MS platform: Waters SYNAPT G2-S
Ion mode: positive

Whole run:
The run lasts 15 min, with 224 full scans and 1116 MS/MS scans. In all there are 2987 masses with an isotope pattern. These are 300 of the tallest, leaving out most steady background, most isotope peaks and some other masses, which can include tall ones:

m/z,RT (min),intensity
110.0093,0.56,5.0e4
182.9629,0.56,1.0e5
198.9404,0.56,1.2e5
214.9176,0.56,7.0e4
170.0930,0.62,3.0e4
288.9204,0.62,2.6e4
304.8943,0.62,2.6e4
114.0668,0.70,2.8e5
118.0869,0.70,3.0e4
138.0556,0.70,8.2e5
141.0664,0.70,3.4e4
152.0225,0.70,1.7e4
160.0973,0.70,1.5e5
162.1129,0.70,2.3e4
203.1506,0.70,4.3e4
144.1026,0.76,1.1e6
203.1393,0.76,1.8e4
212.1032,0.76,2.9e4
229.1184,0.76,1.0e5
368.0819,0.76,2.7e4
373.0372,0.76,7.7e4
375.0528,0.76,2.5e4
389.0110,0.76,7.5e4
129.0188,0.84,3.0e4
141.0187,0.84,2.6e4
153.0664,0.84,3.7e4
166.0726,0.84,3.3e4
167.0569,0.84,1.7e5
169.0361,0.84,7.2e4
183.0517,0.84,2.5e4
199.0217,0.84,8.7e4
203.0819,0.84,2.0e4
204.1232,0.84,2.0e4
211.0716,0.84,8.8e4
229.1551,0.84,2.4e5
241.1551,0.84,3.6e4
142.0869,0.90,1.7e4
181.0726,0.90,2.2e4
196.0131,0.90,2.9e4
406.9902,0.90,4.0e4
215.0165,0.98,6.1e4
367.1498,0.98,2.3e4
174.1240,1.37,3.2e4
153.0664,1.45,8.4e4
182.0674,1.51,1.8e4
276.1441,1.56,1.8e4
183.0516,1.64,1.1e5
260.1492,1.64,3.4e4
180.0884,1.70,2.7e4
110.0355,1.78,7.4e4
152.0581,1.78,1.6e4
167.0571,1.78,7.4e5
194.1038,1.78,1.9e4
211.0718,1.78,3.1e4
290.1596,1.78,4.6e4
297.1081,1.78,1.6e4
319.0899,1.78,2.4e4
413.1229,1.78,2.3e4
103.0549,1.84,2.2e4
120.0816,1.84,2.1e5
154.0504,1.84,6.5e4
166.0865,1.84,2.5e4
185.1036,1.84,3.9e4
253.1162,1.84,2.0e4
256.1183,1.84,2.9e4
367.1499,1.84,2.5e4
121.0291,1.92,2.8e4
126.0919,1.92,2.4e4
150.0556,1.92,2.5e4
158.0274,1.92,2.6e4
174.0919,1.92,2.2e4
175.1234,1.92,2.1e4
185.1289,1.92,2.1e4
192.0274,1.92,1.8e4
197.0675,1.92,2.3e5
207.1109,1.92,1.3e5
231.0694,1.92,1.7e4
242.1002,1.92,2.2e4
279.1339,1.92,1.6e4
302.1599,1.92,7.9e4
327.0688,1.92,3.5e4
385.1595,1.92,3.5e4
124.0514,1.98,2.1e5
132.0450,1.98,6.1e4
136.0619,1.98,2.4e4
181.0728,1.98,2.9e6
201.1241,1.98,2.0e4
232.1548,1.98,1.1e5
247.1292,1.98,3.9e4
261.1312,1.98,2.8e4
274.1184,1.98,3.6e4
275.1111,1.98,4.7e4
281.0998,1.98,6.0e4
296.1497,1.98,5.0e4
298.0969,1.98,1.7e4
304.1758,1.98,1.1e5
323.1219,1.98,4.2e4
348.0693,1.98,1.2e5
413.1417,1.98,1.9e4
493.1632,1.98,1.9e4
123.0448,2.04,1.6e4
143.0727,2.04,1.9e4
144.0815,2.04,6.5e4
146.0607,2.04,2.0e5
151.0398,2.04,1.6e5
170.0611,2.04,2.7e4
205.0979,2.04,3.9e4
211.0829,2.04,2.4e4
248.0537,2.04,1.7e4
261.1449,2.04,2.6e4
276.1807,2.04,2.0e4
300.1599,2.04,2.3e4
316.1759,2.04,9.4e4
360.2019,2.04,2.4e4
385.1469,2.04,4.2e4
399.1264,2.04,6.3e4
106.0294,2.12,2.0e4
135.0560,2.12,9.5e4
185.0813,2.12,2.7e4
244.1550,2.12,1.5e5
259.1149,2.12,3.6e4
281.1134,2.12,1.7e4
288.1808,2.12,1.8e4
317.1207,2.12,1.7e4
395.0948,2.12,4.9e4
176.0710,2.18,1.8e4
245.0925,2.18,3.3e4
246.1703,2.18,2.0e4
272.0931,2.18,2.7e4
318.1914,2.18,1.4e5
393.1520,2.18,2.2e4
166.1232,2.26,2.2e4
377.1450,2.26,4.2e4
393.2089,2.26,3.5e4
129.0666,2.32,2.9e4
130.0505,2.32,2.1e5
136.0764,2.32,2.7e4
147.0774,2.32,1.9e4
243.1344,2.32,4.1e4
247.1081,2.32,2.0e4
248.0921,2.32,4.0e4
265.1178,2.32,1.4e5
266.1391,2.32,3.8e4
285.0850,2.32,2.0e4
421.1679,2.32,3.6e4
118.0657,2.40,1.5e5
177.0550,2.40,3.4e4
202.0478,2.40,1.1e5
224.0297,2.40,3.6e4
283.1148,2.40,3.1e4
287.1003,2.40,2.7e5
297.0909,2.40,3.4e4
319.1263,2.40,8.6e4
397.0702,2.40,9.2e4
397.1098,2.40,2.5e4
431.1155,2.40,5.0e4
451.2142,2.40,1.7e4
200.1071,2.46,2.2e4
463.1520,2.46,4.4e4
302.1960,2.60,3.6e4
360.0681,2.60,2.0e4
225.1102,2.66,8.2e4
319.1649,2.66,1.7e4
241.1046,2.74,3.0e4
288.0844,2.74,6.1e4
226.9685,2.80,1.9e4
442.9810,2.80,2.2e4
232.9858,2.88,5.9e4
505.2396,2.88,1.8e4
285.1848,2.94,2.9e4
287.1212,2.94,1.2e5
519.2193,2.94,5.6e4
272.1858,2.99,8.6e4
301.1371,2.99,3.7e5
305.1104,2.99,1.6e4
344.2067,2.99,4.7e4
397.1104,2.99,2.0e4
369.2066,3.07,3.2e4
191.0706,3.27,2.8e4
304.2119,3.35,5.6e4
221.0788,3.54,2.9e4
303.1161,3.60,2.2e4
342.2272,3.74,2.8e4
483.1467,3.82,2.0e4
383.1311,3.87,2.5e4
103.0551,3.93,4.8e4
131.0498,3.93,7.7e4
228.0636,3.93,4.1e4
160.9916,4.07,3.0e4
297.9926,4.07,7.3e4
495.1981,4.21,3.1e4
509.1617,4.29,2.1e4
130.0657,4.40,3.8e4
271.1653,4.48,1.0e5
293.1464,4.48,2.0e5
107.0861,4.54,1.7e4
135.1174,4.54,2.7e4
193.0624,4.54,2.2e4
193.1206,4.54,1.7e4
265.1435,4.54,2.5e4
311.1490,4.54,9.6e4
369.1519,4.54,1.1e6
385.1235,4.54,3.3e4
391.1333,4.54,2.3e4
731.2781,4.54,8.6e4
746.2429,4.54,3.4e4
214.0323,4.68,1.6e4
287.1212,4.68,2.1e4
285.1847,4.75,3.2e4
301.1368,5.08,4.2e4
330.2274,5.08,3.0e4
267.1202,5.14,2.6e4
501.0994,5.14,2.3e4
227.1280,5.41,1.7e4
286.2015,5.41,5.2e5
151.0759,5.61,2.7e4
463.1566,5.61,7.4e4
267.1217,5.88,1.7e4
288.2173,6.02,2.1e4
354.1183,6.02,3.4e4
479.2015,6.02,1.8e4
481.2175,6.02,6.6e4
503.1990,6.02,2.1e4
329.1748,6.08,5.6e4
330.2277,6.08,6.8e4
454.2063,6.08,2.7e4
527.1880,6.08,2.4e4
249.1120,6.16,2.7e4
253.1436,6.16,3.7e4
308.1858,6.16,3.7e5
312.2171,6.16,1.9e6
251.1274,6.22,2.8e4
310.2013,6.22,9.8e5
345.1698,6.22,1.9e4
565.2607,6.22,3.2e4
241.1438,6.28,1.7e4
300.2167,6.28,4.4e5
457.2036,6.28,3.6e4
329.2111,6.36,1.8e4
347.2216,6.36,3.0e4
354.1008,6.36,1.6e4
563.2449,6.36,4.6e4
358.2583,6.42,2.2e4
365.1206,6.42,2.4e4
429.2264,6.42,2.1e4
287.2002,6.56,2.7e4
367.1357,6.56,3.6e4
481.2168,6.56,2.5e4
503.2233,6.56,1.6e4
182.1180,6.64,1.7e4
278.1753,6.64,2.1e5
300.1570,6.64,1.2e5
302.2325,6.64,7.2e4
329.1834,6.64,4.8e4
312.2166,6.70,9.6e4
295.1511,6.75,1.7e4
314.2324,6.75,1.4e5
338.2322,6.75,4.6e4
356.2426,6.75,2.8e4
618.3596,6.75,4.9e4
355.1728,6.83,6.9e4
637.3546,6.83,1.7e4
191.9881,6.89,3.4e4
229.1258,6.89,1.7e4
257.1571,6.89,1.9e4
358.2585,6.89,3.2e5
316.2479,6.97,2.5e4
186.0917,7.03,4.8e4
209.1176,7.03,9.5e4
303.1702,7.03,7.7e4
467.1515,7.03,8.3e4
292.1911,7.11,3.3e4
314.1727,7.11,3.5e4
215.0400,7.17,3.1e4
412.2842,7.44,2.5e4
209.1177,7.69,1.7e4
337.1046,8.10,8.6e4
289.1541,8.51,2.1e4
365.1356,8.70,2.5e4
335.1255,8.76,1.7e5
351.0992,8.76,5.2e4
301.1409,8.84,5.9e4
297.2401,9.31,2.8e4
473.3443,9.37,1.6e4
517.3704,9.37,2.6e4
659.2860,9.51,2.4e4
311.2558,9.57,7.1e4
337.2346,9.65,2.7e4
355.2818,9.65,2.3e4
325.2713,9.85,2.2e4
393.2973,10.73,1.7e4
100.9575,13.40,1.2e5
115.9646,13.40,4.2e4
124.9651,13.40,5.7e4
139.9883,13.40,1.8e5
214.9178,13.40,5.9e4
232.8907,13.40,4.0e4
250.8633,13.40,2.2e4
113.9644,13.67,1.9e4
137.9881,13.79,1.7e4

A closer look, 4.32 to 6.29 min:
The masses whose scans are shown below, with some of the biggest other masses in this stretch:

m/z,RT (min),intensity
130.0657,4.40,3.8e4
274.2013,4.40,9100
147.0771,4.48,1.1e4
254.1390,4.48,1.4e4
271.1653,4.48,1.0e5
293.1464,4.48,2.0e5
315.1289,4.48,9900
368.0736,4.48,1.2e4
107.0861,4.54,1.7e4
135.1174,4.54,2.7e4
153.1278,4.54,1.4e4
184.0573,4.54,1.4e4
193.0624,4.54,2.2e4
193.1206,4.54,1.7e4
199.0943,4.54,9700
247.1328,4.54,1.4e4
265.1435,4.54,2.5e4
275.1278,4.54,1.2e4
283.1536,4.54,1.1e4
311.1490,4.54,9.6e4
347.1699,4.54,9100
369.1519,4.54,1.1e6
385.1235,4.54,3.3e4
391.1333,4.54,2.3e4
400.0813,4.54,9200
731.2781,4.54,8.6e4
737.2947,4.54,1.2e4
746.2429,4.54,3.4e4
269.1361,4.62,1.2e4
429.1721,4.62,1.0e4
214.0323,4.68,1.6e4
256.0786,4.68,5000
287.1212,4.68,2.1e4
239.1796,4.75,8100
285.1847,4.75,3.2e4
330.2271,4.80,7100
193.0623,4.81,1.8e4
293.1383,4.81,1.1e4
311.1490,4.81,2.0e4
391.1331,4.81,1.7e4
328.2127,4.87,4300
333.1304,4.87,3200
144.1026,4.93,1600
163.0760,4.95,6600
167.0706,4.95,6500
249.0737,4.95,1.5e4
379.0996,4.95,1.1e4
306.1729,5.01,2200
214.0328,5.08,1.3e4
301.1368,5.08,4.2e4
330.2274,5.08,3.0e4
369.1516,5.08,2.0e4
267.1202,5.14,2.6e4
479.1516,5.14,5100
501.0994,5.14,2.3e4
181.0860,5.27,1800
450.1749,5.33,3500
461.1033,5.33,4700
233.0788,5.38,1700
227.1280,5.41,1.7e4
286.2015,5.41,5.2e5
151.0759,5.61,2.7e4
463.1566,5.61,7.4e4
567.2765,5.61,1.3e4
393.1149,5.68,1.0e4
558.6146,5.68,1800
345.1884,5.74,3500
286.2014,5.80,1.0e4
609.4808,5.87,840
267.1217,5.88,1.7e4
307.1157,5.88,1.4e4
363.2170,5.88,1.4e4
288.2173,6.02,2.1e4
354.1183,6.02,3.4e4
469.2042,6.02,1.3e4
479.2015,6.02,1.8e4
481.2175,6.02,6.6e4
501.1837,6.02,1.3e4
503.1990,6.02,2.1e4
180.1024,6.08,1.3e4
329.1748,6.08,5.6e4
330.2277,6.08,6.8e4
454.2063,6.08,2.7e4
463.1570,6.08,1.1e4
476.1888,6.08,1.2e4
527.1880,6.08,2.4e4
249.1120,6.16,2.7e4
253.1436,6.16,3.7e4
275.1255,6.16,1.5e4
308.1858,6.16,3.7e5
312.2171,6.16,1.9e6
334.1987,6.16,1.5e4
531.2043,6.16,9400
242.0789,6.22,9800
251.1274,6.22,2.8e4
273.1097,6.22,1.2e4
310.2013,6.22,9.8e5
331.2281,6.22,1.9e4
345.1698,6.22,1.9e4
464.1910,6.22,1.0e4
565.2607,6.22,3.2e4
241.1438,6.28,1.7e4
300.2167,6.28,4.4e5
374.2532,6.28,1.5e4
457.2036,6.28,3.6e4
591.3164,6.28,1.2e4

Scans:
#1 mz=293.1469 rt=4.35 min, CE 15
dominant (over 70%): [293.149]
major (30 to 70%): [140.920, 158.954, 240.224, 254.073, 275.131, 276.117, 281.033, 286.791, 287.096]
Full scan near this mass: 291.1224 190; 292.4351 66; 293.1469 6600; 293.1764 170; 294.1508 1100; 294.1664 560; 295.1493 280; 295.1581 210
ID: Ion formula probably C13H22N2NaO4+. Another ion of the same compound would help confirm this. Much of the strong signal is not assigned to this ion.

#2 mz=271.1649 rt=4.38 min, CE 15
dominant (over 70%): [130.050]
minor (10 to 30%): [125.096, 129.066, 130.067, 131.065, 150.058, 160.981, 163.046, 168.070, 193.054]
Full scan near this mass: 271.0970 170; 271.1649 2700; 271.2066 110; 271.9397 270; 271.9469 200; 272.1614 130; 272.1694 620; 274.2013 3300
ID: Elutes with scan 1, and together they fit one molecule, C13H22N2O4, as [M+Na]+ there and [M+H]+ here. That would make the ion C13H23N2O4+.

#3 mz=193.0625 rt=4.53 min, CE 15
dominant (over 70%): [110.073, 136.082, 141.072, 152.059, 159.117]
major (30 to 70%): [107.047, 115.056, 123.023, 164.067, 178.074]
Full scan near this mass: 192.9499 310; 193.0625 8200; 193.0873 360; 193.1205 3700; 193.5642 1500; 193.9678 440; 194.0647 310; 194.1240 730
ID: Reads as multiply charged ion. Another ion of the same compound would help confirm this. Estimated probability 0.90. The spectrum may be mixed.

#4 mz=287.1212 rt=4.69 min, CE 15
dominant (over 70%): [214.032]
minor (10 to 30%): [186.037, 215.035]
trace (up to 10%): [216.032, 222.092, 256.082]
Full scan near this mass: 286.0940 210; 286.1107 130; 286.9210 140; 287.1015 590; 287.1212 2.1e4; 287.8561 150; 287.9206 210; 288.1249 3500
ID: Ion formula probably C16H19N2OS+. Estimated probability 0.60.
Assigned peaks:
- m/z 186.037 C11H8NS+ (C5H11NO lost)
- m/z 214.032 C12H8NOS+ (C4H11N lost)
- m/z 222.092 C15H12NO+

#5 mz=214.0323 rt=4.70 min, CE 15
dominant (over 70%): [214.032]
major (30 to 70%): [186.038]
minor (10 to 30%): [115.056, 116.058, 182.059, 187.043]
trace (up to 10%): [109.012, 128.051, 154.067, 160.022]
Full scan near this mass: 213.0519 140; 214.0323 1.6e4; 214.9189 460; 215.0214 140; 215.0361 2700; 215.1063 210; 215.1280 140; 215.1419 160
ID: Appears at about the same time as scan 4, whose fragments include this mass, so it may be a piece formed before the scan. From this scan alone: Ion formula probably C12H8NOS+. Estimated probability 0.60.
Assigned peaks:
- m/z 109.012 C6H5S+ (C6H3NO lost)
- m/z 128.051 C9H6N+ (C3H2OS lost)
- m/z 160.022 C9H6NS+ (C3H2O lost)
- m/z 182.059 C12H8NO+ (S lost)
- m/z 186.038 C11H8NS+ (CO lost)
- m/z 214.032 precursor

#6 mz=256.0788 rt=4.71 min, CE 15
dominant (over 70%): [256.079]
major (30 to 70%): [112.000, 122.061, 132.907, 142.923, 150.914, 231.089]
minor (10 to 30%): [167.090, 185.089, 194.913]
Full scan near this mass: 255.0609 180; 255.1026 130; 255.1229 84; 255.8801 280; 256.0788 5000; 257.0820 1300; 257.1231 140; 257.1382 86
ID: No formula scored well. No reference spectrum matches.

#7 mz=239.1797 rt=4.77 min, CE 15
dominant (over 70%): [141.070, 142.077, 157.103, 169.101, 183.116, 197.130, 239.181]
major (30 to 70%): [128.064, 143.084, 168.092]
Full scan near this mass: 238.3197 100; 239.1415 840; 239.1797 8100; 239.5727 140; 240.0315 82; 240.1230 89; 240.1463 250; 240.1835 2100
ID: Ion formula probably C18H23+. Much of the strong signal is not assigned to this ion.

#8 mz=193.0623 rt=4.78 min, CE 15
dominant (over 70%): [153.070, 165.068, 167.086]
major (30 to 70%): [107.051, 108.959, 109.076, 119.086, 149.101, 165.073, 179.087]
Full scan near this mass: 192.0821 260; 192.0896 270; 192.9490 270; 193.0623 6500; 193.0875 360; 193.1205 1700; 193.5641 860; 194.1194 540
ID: Precursor loses CO to 165.068. No formula scored well. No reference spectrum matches.

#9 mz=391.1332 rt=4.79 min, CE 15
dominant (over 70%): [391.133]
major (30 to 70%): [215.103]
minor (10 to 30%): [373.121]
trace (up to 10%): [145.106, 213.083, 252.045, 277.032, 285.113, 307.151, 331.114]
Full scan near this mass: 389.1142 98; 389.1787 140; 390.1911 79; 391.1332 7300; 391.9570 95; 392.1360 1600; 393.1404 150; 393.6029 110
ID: Precursor loses H2O to 373.121, C2H4O2 to 331.114, C6H8O6 to 215.103. No formula scored well. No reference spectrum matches.

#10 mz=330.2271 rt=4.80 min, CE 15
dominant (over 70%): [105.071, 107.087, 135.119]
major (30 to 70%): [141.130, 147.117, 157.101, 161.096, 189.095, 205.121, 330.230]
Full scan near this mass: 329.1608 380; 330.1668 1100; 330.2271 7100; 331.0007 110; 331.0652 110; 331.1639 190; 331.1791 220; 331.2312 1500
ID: Ion formula probably C17H32NO5+. This scan alone may not settle the call. Much of the strong signal is not assigned to this ion.

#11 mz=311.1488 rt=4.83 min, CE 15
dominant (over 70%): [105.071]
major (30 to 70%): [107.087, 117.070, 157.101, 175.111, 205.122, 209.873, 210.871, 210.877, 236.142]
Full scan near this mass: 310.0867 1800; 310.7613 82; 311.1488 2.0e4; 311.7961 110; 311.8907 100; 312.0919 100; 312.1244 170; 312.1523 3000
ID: Ion formula C16H23O6+; adduct and structure open. Much of the strong signal is not assigned to this ion.

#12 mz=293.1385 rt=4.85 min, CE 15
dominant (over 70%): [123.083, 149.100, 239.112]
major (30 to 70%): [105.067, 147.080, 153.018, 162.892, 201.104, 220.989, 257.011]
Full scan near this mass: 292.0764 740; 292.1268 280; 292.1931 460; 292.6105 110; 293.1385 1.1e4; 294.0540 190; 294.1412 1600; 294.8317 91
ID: Ion formula C16H21O5+; adduct and structure open. Another ion of the same compound would help confirm this. Much of the strong signal is not assigned to this ion.

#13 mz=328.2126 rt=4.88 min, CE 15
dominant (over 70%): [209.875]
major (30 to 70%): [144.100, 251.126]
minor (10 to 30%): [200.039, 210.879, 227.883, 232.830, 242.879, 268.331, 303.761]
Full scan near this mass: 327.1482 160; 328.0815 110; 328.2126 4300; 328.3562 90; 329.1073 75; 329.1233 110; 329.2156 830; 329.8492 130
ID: No formula scored well. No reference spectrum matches.

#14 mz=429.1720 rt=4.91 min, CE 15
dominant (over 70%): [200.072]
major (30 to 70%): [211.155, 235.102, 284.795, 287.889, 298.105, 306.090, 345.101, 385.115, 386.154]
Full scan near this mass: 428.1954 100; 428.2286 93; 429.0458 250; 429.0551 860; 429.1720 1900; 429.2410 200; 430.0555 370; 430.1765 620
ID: No formula scored well. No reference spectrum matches. The spectrum may be mixed.

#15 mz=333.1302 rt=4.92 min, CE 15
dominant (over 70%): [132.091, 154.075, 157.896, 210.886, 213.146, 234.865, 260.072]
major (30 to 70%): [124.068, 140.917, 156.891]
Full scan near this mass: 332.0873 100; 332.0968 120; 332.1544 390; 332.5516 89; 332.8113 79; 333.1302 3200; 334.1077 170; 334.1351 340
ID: Ion formula C16H22NaO6+; adduct and structure open. Another ion of the same compound would help confirm this. Much of the strong signal is not assigned to this ion.

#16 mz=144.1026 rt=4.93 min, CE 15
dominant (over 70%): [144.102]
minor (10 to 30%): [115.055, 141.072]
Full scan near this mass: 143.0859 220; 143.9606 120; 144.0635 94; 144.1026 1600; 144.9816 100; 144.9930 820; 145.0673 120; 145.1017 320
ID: Ion formula C7H14NO2+; adduct and structure open. This scan alone may not settle the call.

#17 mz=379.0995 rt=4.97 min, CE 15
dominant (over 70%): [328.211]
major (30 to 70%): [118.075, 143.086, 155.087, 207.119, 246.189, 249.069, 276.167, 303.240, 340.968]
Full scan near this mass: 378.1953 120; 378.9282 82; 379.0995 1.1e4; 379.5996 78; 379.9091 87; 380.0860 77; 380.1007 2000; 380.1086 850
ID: Small ions: 155.087 C12H11+, 143.086 C11H11+. No formula scored well. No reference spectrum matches.

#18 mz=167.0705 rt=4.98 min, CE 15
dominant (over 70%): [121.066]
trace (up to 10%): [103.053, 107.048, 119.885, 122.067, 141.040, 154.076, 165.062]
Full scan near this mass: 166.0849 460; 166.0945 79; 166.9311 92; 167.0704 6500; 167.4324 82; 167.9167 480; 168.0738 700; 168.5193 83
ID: Ion C9H11O3+, likely [M+H]+ of C9H10O3; structure open. Estimated probability 0.96.
Structure candidates for C9H10O3 [M+H]+, most likely first:
- 0.21 3-Methoxyphenylacetic acid, COc1cccc(CC(=O)O)c1
- 0.79 other
Assigned peaks:
- m/z 103.053 C8H7+ (CH2O2 + H2O lost)
- m/z 107.048 C7H7O+ (C2H4O2 lost)
- m/z 121.066 C8H9O+ (CH2O2 lost)

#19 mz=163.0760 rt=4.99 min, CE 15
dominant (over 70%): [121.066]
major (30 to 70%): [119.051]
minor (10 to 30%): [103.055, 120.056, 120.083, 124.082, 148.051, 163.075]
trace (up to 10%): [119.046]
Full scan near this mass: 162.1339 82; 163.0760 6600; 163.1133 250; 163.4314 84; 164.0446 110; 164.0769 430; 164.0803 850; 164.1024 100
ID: Ion formula probably C10H11O2+. Estimated probability 0.86.
Structure candidates for C10H10O2 [M+H]+, most likely first:
- 0.20 tricyclo[5.2.1.04,10]dec-5-ene-2,9-dione, O=C1CC2C=CC3CC(=O)C1C23
- 0.06 5-methyl-3,4-dihydrochromen-2-one, Cc1cccc2c1CCC(=O)O2
- 0.03 (6-ethynylcyclohexa-1,5-dien-1-yl) acetate, C#CC1=CCCC=C1OC(C)=O
- 0.71 other
Assigned peaks:
- m/z 103.055 C8H7+ (C2H4O2 lost)
- m/z 121.066 C8H9O+ (C2H2O lost)
- m/z 163.075 precursor

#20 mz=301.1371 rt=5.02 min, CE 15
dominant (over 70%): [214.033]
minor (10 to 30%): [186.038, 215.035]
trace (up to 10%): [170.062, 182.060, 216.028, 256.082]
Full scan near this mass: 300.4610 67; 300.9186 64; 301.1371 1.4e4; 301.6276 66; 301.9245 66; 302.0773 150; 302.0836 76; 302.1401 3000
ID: Ion formula probably C17H21N2OS+. Estimated probability 0.58.
Assigned peaks:
- m/z 182.060 C12H8NO+ (C5H13NS lost)
- m/z 186.038 C11H8NS+ (C6H13NO lost)
- m/z 214.033 C12H8NOS+ (C5H13N lost)

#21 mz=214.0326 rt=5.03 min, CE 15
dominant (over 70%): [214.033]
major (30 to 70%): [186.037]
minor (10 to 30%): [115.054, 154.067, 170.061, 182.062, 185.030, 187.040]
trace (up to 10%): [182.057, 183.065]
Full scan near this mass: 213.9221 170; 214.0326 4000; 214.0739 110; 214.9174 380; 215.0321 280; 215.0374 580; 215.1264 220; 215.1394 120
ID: Comes out with scan 20, whose fragments include this mass, so it may be a piece broken off in the ion source. Without that clue: Precursor loses CO to 186.037. Small ions: 115.054 C9H7+. No formula scored well. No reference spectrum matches.

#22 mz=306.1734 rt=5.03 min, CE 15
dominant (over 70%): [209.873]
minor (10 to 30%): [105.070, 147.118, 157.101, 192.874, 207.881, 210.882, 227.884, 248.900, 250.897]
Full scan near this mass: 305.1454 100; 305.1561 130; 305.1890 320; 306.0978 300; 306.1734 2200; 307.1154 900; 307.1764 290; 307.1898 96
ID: Small ions: 147.118 C11H15+, 105.070 C8H9+. No formula scored well. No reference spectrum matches.

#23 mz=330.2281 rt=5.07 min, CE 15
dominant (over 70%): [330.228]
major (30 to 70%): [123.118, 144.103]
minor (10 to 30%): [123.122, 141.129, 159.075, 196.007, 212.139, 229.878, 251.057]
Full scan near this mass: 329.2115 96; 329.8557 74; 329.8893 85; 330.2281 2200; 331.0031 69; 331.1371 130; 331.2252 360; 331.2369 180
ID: Ion formula probably C17H32NO5+. This scan alone may not settle the call.

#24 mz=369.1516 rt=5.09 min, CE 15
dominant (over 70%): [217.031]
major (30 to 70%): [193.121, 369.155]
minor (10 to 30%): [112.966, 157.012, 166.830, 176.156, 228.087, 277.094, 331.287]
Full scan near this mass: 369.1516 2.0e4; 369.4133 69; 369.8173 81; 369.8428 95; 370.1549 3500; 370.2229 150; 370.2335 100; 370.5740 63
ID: Ion formula probably C16H26NaO8+. Much of the strong signal is not assigned to this ion.

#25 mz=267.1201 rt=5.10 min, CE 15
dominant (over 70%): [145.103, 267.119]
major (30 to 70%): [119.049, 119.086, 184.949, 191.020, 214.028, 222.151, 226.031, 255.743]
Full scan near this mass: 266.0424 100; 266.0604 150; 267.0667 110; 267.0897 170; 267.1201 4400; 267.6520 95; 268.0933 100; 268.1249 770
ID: No formula scored well. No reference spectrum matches.

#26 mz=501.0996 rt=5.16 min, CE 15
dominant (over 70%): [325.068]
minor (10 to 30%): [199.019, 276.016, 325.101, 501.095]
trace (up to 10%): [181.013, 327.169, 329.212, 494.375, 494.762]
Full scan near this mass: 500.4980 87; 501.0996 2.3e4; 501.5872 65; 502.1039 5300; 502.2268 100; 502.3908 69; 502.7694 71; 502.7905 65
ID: Ion formula probably C22H22NaO12+. Estimated probability 0.88.
Assigned peaks:
- m/z 325.068 C16H14NaO6+ (C6H8O6 lost)

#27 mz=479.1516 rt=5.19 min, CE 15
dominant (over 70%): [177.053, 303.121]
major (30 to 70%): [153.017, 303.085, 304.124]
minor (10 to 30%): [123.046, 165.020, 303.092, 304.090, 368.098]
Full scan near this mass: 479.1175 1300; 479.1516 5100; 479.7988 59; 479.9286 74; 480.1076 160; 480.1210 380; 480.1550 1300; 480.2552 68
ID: Precursor loses C6H8O6 to 303.121. No formula scored well. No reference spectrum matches.

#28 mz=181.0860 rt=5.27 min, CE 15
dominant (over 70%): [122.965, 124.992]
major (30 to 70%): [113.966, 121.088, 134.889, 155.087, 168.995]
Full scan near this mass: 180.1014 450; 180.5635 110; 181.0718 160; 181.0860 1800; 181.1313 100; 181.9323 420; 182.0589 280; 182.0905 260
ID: Ion formula C10H13O3+; adduct and structure open. This scan alone may not settle the call. Much of the strong signal is not assigned to this ion.

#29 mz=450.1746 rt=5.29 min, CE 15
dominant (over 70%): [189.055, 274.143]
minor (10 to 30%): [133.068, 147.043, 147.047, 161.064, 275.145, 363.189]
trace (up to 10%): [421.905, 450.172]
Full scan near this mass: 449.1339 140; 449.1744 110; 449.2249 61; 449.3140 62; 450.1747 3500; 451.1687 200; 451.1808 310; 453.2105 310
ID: Ion formula probably C22H28NO9+. This scan alone may not settle the call. Estimated probability 0.74.
Structure candidates for C22H27NO9 [M+H]+, most likely first:
- 0.09 O=C(O)C1OC(Oc2cc(C=CC=CC(=O)N3CCCCC3)ccc2O)C(O)C(O)C1O
- 0.03 O=C(O)C1OC(Oc2ccc3c4c2OC2C(O)CCC5C(C3)NCCC452)C(O)C(O)C1O
- 0.88 other
Assigned peaks:
- m/z 189.055 C11H9O3+
- m/z 274.143 C16H20NO3+ (C6H8O6 lost)
- m/z 450.172 precursor

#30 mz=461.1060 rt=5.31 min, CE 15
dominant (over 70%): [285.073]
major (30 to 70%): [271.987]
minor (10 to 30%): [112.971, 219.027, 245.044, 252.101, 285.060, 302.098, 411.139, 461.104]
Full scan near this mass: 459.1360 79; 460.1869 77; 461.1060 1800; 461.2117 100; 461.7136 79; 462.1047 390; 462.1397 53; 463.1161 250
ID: Ion formula probably C22H21O11+. This scan alone may not settle the call. Much of the strong signal is not assigned to this ion.

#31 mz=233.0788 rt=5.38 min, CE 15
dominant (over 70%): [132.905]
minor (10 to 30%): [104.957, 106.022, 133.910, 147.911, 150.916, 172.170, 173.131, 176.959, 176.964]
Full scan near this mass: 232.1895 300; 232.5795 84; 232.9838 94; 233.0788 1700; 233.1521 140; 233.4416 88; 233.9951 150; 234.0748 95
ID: Reads as inorganic or metal-containing ion. This scan alone may not settle the call. Estimated probability 0.78.

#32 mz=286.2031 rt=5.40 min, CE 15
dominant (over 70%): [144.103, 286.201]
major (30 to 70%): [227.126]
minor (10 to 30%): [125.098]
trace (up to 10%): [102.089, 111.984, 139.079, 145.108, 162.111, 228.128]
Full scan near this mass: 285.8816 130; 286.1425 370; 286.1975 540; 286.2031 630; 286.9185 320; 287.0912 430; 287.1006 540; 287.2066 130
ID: Ion formula probably C15H28NO4+. This scan alone may not settle the call. Estimated probability 0.79. The spectrum may be mixed.
Assigned peaks:
- m/z 144.103 C7H14NO2+ (C8H14O2 lost)
- m/z 227.126 C12H19O4+ (C3H9N lost)
- m/z 286.201 precursor

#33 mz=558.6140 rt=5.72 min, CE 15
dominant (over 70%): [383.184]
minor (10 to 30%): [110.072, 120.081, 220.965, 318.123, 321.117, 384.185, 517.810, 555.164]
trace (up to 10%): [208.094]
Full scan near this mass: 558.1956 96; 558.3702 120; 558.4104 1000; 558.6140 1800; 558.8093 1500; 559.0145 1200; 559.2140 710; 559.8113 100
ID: Small ions: 120.081 C8H10N+. Often a marker: 120.081 (phenylalanine immonium); isomers are possible. No formula scored well. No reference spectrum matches. The spectrum may be mixed.

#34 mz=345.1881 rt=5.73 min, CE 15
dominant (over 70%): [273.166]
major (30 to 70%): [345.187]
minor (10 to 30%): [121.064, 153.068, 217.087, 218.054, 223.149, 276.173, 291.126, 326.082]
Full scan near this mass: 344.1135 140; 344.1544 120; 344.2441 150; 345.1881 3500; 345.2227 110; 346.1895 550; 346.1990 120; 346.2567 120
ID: Ion formula C15H30NaO7+; adduct and structure open. This scan alone may not settle the call.

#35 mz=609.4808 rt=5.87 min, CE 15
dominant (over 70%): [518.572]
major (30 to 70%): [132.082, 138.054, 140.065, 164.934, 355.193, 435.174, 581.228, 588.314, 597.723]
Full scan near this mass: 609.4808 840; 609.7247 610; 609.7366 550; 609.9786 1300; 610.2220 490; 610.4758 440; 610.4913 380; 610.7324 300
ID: Small ions: 132.082 C9H10N+. No formula scored well. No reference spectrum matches. The spectrum may be mixed.

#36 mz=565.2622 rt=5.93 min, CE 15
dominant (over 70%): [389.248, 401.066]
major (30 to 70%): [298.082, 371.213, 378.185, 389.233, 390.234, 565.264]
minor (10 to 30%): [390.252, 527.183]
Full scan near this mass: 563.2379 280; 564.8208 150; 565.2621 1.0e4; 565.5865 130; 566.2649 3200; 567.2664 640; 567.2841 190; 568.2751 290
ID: Ion formula C27H42NaO11+; adduct and structure open. This scan alone may not settle the call.

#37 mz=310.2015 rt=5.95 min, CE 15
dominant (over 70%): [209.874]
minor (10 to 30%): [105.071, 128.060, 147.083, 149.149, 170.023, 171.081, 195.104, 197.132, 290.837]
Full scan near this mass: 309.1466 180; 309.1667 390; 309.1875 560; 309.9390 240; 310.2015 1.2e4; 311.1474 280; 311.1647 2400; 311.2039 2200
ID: Ion formula probably C17H28NO4+. Much of the strong signal is not assigned to this ion.

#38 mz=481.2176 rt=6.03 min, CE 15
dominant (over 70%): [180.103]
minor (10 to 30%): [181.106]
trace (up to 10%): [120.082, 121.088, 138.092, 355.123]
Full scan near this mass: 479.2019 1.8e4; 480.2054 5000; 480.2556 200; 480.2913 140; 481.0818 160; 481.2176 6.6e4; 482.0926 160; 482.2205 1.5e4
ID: Ion formula probably C23H33N2O9+. Another ion of the same compound would help confirm this. Estimated probability 0.76.
Assigned peaks:
- m/z 120.082 C8H10N+
- m/z 138.092 C8H12NO+
- m/z 180.103 C10H14NO2+

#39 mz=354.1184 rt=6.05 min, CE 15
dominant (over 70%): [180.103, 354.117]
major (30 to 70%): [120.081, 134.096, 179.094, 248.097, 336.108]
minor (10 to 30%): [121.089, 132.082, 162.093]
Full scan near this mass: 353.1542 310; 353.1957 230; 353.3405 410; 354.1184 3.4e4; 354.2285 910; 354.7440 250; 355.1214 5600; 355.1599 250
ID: Precursor loses H2O to 336.108. Small ions: 120.081 C8H10N+. Often a marker: 120.081 (phenylalanine immonium); isomers are possible. No formula scored well. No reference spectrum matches.

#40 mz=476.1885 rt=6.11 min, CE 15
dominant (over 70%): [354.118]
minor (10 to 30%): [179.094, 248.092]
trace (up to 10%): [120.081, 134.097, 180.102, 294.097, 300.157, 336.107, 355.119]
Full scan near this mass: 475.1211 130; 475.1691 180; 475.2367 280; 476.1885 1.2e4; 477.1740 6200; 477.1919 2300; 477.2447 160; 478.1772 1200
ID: Ion C22H31NNaO9+, likely [M+Na]+ of C22H31NO9; structure open. Another ion of the same compound would help confirm this. Estimated probability 0.91.
Assigned peaks:
- m/z 120.081 C8H10N+
- m/z 134.097 C9H12N+
- m/z 180.102 C10H14NO2+
- m/z 248.092 C13H14NO4+
- m/z 300.157 C16H23NNaO3+ (C6H8O6 lost)

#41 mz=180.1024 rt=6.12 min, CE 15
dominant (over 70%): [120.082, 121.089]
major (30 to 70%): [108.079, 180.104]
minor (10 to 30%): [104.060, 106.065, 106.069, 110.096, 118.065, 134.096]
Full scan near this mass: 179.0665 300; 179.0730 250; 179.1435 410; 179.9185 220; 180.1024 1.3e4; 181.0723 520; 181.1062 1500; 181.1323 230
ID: Comes out with scan 38, which has this ion among its fragments, so it may be a piece broken off in the ion source. Without that clue: Ion formula C10H14NO2+; adduct and structure open. Estimated probability 0.98.
Assigned peaks:
- m/z 106.065 C7H8N+ (C3H6O2 lost)
- m/z 110.096 C7H12N+ (C3H2O2 lost)
- m/z 118.065 C8H8N+ (C2H6O2 lost)
- m/z 120.082 C8H10N+ (C2H4O2 lost)
- m/z 134.096 C9H12N+ (CH2O2 lost)
- m/z 180.104 precursor

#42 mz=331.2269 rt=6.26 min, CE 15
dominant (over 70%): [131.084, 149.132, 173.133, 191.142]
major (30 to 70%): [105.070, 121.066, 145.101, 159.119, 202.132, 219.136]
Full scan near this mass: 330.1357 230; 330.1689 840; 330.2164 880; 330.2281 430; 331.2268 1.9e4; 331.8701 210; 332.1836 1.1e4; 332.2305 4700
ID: Ion formula C21H31O3+; adduct and structure open. Estimated probability 0.97.
Assigned peaks:
- m/z 105.070 C8H9+
- m/z 121.066 C8H9O+
- m/z 131.084 C10H11+
- m/z 145.101 C11H13+ (C10H18O3 lost)
- m/z 149.132 C11H17+ (C10H14O3 lost)
- m/z 173.133 C13H17+ (C8H14O3 lost)
- m/z 191.142 C13H19O+ (C8H12O2 lost)

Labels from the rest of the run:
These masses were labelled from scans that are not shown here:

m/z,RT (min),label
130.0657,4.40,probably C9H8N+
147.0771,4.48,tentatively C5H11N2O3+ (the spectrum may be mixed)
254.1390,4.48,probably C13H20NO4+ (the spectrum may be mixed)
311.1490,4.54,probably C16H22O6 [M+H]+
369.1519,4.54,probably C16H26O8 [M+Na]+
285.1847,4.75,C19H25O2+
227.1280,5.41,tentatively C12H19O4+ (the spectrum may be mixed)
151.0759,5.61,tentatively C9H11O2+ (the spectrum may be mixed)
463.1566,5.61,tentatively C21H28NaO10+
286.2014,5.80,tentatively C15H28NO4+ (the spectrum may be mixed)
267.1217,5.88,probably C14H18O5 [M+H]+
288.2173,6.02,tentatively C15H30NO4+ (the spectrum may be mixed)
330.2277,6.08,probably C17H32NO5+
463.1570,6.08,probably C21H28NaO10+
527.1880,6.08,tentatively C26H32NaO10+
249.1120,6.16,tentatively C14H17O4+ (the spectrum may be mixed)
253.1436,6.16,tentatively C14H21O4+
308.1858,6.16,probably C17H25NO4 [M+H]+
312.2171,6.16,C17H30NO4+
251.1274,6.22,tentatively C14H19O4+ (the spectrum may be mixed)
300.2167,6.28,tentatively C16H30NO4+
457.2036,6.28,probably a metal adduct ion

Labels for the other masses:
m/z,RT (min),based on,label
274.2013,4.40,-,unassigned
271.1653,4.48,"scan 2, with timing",probably [M+H]+ of the molecule that gives 293.1464 (tentatively C13H22N2O4)
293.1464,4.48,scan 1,"tentatively C13H22N2NaO4+ (the spectrum may be mixed), which with 271.1653 and 315.1289 fits [M+Na]+ of C13H22N2O4"
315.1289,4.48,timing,probably [M+2Na-H]+ of the molecule that gives 293.1464 (tentatively C13H22N2O4)
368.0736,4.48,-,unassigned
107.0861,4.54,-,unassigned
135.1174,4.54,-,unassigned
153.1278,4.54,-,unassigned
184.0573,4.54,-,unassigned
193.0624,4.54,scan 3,probably a multiply charged ion
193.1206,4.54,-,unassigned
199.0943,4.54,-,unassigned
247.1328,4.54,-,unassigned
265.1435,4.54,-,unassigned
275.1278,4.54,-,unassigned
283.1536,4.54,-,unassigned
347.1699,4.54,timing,probably [M+H]+ of the molecule that gives 369.1519 (C16H26O8)
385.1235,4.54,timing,probably [M+K]+ of the molecule that gives 369.1519 (C16H26O8)
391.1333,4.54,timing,probably [M+2Na-H]+ of the molecule that gives 369.1519 (C16H26O8)
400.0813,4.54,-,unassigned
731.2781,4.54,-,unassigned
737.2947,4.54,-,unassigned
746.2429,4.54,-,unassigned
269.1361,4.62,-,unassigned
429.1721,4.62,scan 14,unassigned
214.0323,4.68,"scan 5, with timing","C12H8NOS+, probably an in-source fragment of the molecule that gives 287.1212 (tentatively C16H19N2OS+)"
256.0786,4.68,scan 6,unassigned
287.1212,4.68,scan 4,tentatively C16H19N2OS+
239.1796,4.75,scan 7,tentatively C18H23+ (the spectrum may be mixed)
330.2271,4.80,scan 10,tentatively C17H32NO5+ (the spectrum may be mixed)
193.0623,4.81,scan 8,unassigned
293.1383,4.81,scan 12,probably C16H21O5+ (the spectrum may be mixed)
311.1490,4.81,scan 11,probably C16H23O6+ (the spectrum may be mixed)
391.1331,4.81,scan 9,unassigned
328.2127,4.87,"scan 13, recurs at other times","unassigned (perhaps background, or a peak's tail)"
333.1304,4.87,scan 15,probably C16H22NaO6+ (the spectrum may be mixed)
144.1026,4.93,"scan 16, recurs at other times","probably C7H14NO2+ (perhaps background, or a peak's tail)"
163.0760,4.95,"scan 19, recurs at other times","tentatively C10H11O2+ (perhaps background, or a peak's tail)"
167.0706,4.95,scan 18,probably C9H10O3 [M+H]+
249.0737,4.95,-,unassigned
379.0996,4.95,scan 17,unassigned
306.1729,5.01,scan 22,unassigned
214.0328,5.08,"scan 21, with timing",probably an in-source fragment of the molecule that gives 301.1368 (tentatively C17H21N2OS+)
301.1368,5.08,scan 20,tentatively C17H21N2OS+
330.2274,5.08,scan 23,tentatively C17H32NO5+
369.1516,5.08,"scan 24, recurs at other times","tentatively C16H26NaO8+ (the spectrum may be mixed) (perhaps background, or a peak's tail)"
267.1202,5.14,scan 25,unassigned
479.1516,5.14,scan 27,unassigned
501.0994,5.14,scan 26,tentatively C22H22NaO12+
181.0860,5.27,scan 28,probably C10H13O3+ (the spectrum may be mixed)
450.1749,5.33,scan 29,tentatively C22H28NO9+
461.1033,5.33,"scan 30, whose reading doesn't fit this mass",unassigned
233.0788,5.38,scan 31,probably an inorganic or metal-containing ion
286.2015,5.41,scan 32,tentatively C15H28NO4+ (the spectrum may be mixed)
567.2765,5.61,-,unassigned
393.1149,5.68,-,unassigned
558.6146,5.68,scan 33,unassigned
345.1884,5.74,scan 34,probably C15H30NaO7+
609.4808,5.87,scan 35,unassigned
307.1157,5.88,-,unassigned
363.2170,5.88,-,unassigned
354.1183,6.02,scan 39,unassigned
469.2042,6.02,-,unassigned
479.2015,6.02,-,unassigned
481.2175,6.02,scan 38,tentatively C23H33N2O9+
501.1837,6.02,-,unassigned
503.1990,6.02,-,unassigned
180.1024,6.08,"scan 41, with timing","C10H14NO2+, probably an in-source fragment of the molecule that gives 481.2175 (tentatively C23H33N2O9+)"
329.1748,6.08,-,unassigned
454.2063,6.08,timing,probably [M+H]+ of the molecule that gives 476.1888 (C22H31NO9)
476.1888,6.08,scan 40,probably C22H31NO9 [M+Na]+
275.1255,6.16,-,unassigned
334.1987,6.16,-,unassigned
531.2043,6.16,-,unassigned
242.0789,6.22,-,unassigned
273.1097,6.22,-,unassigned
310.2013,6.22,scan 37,tentatively C17H28NO4+ (the spectrum may be mixed)
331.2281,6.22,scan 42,C21H31O3+
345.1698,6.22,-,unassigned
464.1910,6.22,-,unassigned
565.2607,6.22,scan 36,probably C27H42NaO11+
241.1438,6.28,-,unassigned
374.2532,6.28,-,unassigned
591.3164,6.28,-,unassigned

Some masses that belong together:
- At 4.48 min, 3 masses probably come from one molecule, C13H22N2O4: 293.1464 [M+Na]+, 271.1653 [M+H]+ and 315.1289 [M+2Na-H]+.
- At 4.54 min, 4 masses probably come from one molecule, C16H26O8: 369.1519 [M+Na]+, 347.1699 [M+H]+, 385.1235 [M+K]+ and 391.1333 [M+2Na-H]+.
- At 6.08 min, 2 masses probably come from one molecule, C22H31NO9: 476.1888 [M+Na]+ and 454.2063 [M+H]+.